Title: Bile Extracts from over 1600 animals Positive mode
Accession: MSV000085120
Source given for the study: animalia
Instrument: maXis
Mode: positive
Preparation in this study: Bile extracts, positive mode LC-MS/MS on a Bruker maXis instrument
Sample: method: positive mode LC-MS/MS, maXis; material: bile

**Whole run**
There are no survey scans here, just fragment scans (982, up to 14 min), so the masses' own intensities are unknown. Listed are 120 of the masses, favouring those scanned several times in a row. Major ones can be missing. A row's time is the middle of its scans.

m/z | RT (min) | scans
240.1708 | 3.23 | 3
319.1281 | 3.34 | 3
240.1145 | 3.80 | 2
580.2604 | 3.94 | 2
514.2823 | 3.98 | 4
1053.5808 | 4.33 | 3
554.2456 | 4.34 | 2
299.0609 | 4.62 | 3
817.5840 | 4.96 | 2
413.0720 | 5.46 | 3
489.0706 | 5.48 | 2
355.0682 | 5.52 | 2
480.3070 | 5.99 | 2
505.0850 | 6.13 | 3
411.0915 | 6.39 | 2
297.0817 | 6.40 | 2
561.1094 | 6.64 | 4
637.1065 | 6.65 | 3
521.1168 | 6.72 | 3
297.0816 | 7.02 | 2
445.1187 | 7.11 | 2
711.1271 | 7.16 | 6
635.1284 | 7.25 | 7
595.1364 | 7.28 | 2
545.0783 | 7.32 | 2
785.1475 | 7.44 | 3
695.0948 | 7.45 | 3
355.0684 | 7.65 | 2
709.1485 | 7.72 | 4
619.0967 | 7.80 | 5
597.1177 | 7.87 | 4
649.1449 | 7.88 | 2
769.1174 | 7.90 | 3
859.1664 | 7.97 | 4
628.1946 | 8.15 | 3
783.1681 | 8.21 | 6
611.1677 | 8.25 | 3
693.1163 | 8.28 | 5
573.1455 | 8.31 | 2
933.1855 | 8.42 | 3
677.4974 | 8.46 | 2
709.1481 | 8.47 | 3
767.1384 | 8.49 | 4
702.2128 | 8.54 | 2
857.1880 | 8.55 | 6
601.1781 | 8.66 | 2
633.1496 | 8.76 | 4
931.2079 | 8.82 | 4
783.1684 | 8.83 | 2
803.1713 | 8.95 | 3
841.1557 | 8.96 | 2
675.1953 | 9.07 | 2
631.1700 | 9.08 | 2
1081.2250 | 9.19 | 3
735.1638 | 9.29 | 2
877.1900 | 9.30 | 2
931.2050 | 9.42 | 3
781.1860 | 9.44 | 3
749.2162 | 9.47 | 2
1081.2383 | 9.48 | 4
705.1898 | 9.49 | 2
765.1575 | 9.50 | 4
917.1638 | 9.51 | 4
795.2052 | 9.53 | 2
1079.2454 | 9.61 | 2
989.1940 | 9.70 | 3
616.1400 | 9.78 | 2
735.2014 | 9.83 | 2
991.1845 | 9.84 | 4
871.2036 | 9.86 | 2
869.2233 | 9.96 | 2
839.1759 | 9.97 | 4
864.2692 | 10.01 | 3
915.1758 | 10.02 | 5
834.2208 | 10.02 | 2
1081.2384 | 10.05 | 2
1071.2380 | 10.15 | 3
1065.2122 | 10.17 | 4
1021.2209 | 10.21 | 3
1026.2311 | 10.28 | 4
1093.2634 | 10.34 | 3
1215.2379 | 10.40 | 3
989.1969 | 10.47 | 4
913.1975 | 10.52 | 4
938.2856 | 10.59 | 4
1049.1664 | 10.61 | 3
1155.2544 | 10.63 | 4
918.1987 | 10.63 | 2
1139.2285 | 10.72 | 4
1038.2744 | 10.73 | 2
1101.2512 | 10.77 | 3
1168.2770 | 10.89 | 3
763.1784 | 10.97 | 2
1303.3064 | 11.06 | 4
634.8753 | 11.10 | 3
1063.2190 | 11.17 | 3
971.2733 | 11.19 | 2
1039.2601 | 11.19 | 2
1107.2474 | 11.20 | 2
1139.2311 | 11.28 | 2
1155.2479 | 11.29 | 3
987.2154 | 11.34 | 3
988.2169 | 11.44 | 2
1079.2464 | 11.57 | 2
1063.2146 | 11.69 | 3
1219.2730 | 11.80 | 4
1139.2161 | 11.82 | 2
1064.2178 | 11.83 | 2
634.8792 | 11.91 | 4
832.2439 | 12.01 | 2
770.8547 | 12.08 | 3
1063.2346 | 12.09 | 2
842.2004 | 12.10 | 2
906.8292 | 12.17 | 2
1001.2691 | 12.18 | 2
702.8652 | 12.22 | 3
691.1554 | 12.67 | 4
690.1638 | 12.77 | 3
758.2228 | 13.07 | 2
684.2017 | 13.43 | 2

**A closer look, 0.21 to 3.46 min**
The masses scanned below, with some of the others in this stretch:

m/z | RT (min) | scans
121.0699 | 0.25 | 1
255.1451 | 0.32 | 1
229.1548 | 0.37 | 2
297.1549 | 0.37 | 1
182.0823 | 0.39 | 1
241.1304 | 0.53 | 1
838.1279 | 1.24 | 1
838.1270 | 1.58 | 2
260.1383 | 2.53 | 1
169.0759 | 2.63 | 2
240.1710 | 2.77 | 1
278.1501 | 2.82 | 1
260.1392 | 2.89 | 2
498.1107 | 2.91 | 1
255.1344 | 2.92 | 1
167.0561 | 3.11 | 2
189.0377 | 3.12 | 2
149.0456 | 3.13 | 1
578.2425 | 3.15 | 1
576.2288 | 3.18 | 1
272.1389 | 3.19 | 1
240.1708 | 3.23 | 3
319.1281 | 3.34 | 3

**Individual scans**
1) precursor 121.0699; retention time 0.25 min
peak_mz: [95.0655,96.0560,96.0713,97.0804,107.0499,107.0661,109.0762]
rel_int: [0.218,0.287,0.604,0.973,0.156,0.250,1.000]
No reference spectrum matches. Formula: undetermined.

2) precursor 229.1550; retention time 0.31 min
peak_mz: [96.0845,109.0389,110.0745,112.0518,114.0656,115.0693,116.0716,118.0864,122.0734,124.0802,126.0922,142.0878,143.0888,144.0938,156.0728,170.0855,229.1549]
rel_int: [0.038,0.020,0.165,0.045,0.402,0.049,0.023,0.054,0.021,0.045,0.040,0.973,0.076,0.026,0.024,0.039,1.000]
Composition C11H21N2O3+; not identified further. A better scan would help confirm this. Some main peaks are unassigned, so the spectrum may be mixed.

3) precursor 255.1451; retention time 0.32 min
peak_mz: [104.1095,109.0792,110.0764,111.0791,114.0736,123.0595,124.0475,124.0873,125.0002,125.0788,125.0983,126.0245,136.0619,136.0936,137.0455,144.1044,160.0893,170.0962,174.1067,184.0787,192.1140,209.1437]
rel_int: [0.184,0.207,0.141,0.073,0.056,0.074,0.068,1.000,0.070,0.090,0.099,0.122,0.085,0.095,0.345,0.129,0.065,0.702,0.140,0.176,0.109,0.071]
Best ion formula, uncertain: C11H19N4O3+. Some main peaks are unassigned, so the spectrum may be mixed.

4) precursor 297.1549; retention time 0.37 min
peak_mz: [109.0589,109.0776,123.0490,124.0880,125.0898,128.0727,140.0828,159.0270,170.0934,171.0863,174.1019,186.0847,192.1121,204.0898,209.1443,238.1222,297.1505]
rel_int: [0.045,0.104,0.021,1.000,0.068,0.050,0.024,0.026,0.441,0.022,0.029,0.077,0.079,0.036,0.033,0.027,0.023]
C13H21N4O4+; most likely C13H20N4O4 as [M+H]+. No structure assigned. (p = 0.76). Class: Carboxylic acids and derivatives.
Peaks:
  192.1121 C10H14N3O+ (loss of C3H7NO3)
Chance of each structure for C13H20N4O4 [M+H]+:
  CC(=O)NCCCC(=O)NC(Cc1cncn1C)C(=O)O (in silico): 0.12
  other: 0.88

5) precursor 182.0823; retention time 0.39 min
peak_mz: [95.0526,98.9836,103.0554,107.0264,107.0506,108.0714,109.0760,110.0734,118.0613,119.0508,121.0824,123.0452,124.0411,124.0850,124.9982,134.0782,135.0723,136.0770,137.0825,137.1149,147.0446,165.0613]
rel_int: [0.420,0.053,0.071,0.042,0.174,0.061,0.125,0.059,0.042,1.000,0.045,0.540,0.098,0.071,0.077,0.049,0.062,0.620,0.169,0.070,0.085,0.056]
Best ion formula, uncertain: C9H12NO3+. A better scan would help confirm this. Some main peaks are unassigned, so the spectrum may be mixed.

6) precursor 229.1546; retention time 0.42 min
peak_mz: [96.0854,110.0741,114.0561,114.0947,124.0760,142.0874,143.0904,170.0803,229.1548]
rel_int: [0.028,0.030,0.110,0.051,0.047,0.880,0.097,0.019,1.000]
Best ion formula, uncertain: C11H21N2O3+. A better scan would help confirm this.

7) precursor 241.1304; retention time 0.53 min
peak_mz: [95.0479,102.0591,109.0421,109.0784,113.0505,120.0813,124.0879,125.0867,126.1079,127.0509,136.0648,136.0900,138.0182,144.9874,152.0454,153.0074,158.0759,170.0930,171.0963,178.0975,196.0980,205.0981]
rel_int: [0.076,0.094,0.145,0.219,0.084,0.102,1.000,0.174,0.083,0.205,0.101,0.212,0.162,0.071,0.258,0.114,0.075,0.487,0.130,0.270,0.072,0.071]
C10H17N4O3+; most likely C10H16N4O3 as [M+H]+. No structure assigned. A better scan would help confirm this. (p = 0.71).
Peaks:
  178.0975 C9H12N3O+ (loss of CH5NO2)
  170.0930 C7H12N3O2+ (loss of C3H5NO)
  152.0454 C6H6N3O2+ (loss of C4H11NO)
  138.0182 C6H4NO3+ (loss of C4H13N3)
  127.0509 C5H7N2O2+ (loss of C5H10N2O)
  120.0813 C8H10N+ (loss of C2H7N3O3)
Chance of each structure for C10H16N4O3 [M+H]+:
  Balenine, Cn1cnc(CC(NC(=O)CCN)C(=O)O)c1: 0.13
  other: 0.87

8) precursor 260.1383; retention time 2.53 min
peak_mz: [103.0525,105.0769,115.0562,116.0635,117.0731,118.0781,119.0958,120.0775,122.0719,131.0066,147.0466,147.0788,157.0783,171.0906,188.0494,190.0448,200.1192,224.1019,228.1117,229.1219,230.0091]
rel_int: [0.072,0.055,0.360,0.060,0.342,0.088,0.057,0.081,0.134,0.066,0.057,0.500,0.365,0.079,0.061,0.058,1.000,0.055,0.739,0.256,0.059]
Best ion formula, uncertain: C14H18N3O2+.

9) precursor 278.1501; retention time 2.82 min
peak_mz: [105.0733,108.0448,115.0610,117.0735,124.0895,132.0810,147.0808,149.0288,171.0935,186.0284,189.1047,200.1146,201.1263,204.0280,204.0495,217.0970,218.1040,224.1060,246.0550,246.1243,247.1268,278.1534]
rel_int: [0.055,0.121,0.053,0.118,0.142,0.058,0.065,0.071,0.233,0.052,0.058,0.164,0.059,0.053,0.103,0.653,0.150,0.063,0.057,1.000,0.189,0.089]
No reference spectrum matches. Tentative formulas, best first: C12H25NO4P+, score 0.37. Mass differences fit CH4O to 246.1243. Fragments with one fitting formula: 132.0810 C9H10N+.

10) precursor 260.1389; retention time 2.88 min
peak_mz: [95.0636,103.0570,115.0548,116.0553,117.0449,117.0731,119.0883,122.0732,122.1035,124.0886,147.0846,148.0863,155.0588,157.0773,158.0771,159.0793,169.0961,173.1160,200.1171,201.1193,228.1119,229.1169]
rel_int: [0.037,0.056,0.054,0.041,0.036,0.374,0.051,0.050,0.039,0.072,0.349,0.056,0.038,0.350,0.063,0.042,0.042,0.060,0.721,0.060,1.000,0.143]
Best ion formula, uncertain: C14H18N3O2+. (p = 0.75).
Peaks:
  228.1119 C13H14N3O+ (loss of CH4O)
  200.1171 C12H14N3+ (loss of C2H4O2)
  169.0961 C8H13N2O2+ (loss of C6H5N)
  115.0548 C9H7+ (loss of C5H11N3O2)

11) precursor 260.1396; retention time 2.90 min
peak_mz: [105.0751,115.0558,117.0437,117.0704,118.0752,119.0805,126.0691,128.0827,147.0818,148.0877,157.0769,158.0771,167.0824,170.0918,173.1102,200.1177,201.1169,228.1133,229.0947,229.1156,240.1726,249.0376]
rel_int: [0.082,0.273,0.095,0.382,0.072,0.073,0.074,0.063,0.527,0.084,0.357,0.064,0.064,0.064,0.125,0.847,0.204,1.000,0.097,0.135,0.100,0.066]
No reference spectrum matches. Formula: undetermined. Mass differences fit CH4O to 228.1133, C2H4O2 to 200.1177. Fragments with one fitting formula: 117.0704 C9H9+.

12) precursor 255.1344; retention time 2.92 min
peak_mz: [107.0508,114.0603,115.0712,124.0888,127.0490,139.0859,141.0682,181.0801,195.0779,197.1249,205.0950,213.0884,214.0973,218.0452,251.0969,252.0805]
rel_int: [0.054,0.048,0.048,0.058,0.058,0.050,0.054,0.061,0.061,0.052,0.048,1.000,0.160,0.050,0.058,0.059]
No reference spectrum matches. Tentative formulas, best first: C10H24O5P+, score 0.12. Mass differences fit C3H6 to 213.0884.

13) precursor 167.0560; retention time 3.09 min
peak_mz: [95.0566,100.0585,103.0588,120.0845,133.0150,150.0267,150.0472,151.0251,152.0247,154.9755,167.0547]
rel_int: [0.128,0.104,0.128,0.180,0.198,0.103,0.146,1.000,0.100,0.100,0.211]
Best ion formula, uncertain: C5H11O6+. A better scan would help confirm this.

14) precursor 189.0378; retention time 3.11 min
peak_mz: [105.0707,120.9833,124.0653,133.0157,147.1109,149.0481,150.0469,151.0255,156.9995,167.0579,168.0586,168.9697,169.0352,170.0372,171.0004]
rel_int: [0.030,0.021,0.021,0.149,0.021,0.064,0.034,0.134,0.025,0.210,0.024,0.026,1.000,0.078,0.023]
Best ion formula, uncertain: C5H10NaO6+. This ion alone may not settle the call. Some main peaks are unassigned, so the spectrum may be mixed.

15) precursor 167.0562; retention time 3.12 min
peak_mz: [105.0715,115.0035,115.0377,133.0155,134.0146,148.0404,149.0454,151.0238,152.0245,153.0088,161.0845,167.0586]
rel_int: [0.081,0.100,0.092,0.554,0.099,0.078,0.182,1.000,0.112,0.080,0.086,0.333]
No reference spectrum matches. Tentative formulas, best first: C6H7N4O2+, score 0.93. If right, neutral C6H6N4O2, [M+H]+. Under C6H7N4O2+: assigned product ions: 151.0238 C5H3N4O2+, 149.0454 C6H5N4O+. Mass differences fit H2O to 149.0454.

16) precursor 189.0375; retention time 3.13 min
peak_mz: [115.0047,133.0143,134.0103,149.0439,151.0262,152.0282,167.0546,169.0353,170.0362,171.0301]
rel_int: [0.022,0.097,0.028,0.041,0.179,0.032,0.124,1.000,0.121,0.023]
Best ion formula, uncertain: C5H10NaO6+. This ion alone may not settle the call. Some main peaks are unassigned, so the spectrum may be mixed.

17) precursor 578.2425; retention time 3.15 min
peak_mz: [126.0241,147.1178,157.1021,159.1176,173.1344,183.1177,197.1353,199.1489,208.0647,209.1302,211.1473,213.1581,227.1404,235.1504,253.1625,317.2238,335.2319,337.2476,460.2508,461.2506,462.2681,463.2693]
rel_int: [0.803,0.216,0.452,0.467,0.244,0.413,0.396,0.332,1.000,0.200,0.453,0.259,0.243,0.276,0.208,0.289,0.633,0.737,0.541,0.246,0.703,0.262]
Composition C26H44NO9S2+; not identified further. (p = 0.96). Class: Steroids and steroid derivatives.
Peaks:
  461.2506 C26H37O7+
  317.2238 C24H29+
  235.1504 C15H23S+
  211.1473 C16H19+
  208.0647 C7H14NO4S+
  199.1489 C15H19+
  197.1353 C12H21S+
  183.1177 C14H15+
  173.1344 C10H21S+
  159.1176 C12H15+
  157.1021 C12H13+
  147.1178 C11H15+
Chance of each structure:
  CC(CCC(=O)NCCS(=O)(=O)O)C1CCC2C3C(O)C=C4CC(OS(=O)(=O)O)CCC4(C)C3CCC12C as [M+H]+: 0.06
  3-Sulfocholyltaurine, CC(CCC(=O)NCCS(=O)(=O)O)C1CCC2C3C(O)CC4CC(OS(=O)(=O)O)CCC4(C)C3CC(O)C12C as [M+H-H2O]+: 0.04
  other: 0.90

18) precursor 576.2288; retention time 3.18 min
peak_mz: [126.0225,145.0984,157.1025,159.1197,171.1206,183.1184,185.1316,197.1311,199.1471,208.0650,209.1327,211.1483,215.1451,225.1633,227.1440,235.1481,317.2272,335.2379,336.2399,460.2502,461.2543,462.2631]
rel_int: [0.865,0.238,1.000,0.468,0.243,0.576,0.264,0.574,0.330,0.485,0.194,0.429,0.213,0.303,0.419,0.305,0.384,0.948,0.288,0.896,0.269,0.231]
Best ion formula, uncertain: C26H42NO9S2+. (p = 0.65). Class: Steroids and steroid derivatives.
Peaks:
  460.2502 C22H38NO9+ (loss of C4H4S2)
  235.1481 C18H19+
  227.1440 C16H19O+
  225.1633 C17H21+
  215.1451 C12H23OS+
  211.1483 C16H19+
  209.1327 C16H17+
  208.0650 C7H14NO4S+
  199.1471 C15H19+
  197.1311 C15H17+
  185.1316 C14H17+
  183.1184 C11H19S+
  171.1206 C10H19S+
  159.1197 C9H19S+
  126.0225 C2H8NO3S+
Chance of each structure for C26H43NO10S2 [M+H-H2O]+:
  CC(CCC(=O)NCCS(=O)(=O)O)C1C=CC2C3C(O)CC4CC(OS(=O)(=O)O)CCC4(C)C3CC(O)C12C (in silico): 0.17
  other: 0.83

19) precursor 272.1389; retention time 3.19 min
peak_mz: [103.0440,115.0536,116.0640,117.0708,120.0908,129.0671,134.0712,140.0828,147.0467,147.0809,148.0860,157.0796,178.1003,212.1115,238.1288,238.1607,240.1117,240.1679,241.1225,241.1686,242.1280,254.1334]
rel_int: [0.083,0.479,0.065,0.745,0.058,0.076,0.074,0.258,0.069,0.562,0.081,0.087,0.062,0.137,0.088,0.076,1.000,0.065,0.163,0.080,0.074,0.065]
Best ion formula, uncertain: C15H18N3O2+. (p = 0.60).
Peaks:
  240.1117 C14H14N3O+ (loss of CH4O)
  147.0809 C10H11O+ (loss of C5H7N3O)
  134.0712 C7H8N3+ (loss of C8H10O2)
  117.0708 C9H9+ (loss of C6H9N3O2)
  115.0536 C9H7+ (loss of C6H11N3O2)

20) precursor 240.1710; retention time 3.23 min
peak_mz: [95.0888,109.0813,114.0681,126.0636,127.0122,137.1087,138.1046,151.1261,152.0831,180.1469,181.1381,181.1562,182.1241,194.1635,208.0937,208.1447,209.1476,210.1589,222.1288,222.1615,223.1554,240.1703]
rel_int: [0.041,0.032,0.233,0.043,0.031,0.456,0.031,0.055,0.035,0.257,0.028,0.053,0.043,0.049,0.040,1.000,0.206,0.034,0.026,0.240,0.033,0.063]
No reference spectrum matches. Tentative formulas, best first: C10H27NO3P+, score 0.68. Mass differences fit H2O to 222.1615, CH4O to 208.1447.

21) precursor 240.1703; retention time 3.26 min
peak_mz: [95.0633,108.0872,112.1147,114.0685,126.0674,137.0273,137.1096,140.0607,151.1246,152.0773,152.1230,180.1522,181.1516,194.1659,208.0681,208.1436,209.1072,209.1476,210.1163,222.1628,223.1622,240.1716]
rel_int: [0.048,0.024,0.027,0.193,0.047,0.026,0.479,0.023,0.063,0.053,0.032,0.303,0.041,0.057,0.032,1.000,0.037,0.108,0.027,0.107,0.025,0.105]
Best ion formula, uncertain: C12H22N3O2+. The call may need more than this one scan. (p = 0.67).
Peaks:
  240.1716 precursor
  208.1436 C11H18N3O+ (loss of CH4O)
  194.1659 C11H20N3+ (loss of CH2O2)

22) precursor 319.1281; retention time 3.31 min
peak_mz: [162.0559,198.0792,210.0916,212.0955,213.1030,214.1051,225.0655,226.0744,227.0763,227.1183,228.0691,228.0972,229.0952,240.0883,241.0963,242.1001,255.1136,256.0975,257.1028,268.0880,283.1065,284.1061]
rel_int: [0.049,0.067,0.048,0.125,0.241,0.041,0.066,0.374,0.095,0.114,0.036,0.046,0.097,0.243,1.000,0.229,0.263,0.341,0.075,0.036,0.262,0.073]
C16H19N2O5+; most likely C16H18N2O5 as [M+H]+. No structure assigned. (p = 0.93).
Peaks:
  283.1065 C16H15N2O3+ (loss of 2 H2O)
  256.0975 C15H14NO3+ (loss of CH5NO2)
  255.1136 C15H15N2O2+ (loss of CH2O2 + H2O)
  241.0963 C14H13N2O2+ (loss of C2H6O3)
  229.0952 C13H13N2O2+ (loss of C3H6O3)
  227.1183 C14H15N2O+ (loss of C2H4O4)
  225.0655 C13H9N2O2+
  213.1030 C13H13N2O+ (loss of C3H6O4)
  210.0916 C14H12NO+ (loss of C2H7NO4)
  162.0559 C9H8NO2+ (loss of C7H11NO3)
Chance of each structure for C16H18N2O5 [M+H]+:
  C=CC1=C(C)C(O)(C=C2NC(=O)C(CCC(=O)O)=C2C)NC1=O: 0.10
  C=CC1=C(C)C(=O)NC1(O)C=C1NC(=O)C(CCC(=O)O)=C1C: 0.08
  C=CC1=C(C)C(=O)NC1=CC1(O)NC(=O)C(CCC(=O)O)=C1C: 0.05
  other: 0.77

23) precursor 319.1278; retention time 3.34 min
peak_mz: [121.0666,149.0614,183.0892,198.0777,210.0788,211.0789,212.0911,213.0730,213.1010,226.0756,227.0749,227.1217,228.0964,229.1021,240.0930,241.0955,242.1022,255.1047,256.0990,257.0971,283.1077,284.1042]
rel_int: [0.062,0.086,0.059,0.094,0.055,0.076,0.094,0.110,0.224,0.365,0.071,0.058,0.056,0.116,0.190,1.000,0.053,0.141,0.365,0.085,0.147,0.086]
Best ion formula, uncertain: C16H19N2O5+. This ion alone may not settle the call. (p = 0.85).
Peaks:
  283.1077 C16H15N2O3+ (loss of 2 H2O)
  242.1022 C11H16NO5+ (loss of C5H3N)
  241.0955 C14H13N2O2+ (loss of C2H6O3)
  213.1010 C13H13N2O+ (loss of C3H6O4)
  212.0911 C10H14NO4+ (loss of C6H5NO)

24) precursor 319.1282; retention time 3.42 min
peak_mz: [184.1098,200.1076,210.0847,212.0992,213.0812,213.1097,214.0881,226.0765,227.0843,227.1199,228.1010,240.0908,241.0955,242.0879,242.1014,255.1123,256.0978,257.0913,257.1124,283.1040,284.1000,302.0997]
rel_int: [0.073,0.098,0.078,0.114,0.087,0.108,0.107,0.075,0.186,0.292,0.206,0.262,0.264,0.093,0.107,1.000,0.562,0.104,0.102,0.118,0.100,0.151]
C16H19N2O5+; most likely C16H18N2O5 as [M+H]+. No structure assigned. (p = 0.90).
Peaks:
  302.0997 C16H16NO5+ (loss of NH3)
  257.0913 C14H13N2O3+ (loss of C2H6O2)
  256.0978 C15H14NO3+ (loss of CH5NO2)
  255.1123 C15H15N2O2+ (loss of CH2O2 + H2O)
  241.0955 C14H13N2O2+ (loss of C2H6O3)
  228.1010 C14H14NO2+ (loss of C2H5NO3)
  200.1076 C13H14NO+ (loss of C3H5NO4)

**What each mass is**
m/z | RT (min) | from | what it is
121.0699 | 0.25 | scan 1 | unknown
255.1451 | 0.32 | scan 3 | tentatively C11H19N4O3+ (the spectrum may be mixed)
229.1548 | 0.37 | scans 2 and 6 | probably C11H21N2O3+ (the spectrum may be mixed)
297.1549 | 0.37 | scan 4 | probably C13H20N4O4 [M+H]+
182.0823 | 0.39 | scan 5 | tentatively C9H12NO3+ (the spectrum may be mixed)
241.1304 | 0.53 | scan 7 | probably C10H16N4O3 [M+H]+
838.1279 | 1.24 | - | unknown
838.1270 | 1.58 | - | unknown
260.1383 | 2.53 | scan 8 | tentatively C14H18N3O2+
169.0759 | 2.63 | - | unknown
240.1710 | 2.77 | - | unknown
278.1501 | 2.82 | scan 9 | unknown
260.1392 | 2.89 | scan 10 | tentatively C14H18N3O2+
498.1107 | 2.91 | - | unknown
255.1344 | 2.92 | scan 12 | unknown
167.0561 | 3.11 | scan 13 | tentatively C5H11O6+
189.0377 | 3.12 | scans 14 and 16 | tentatively C5H10NaO6+ (the spectrum may be mixed)
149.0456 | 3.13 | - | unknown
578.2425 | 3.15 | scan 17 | C26H44NO9S2+
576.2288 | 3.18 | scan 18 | tentatively C26H42NO9S2+
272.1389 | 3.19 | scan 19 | tentatively C15H18N3O2+
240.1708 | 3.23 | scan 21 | tentatively C12H22N3O2+
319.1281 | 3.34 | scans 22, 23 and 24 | probably C16H18N2O5 [M+H]+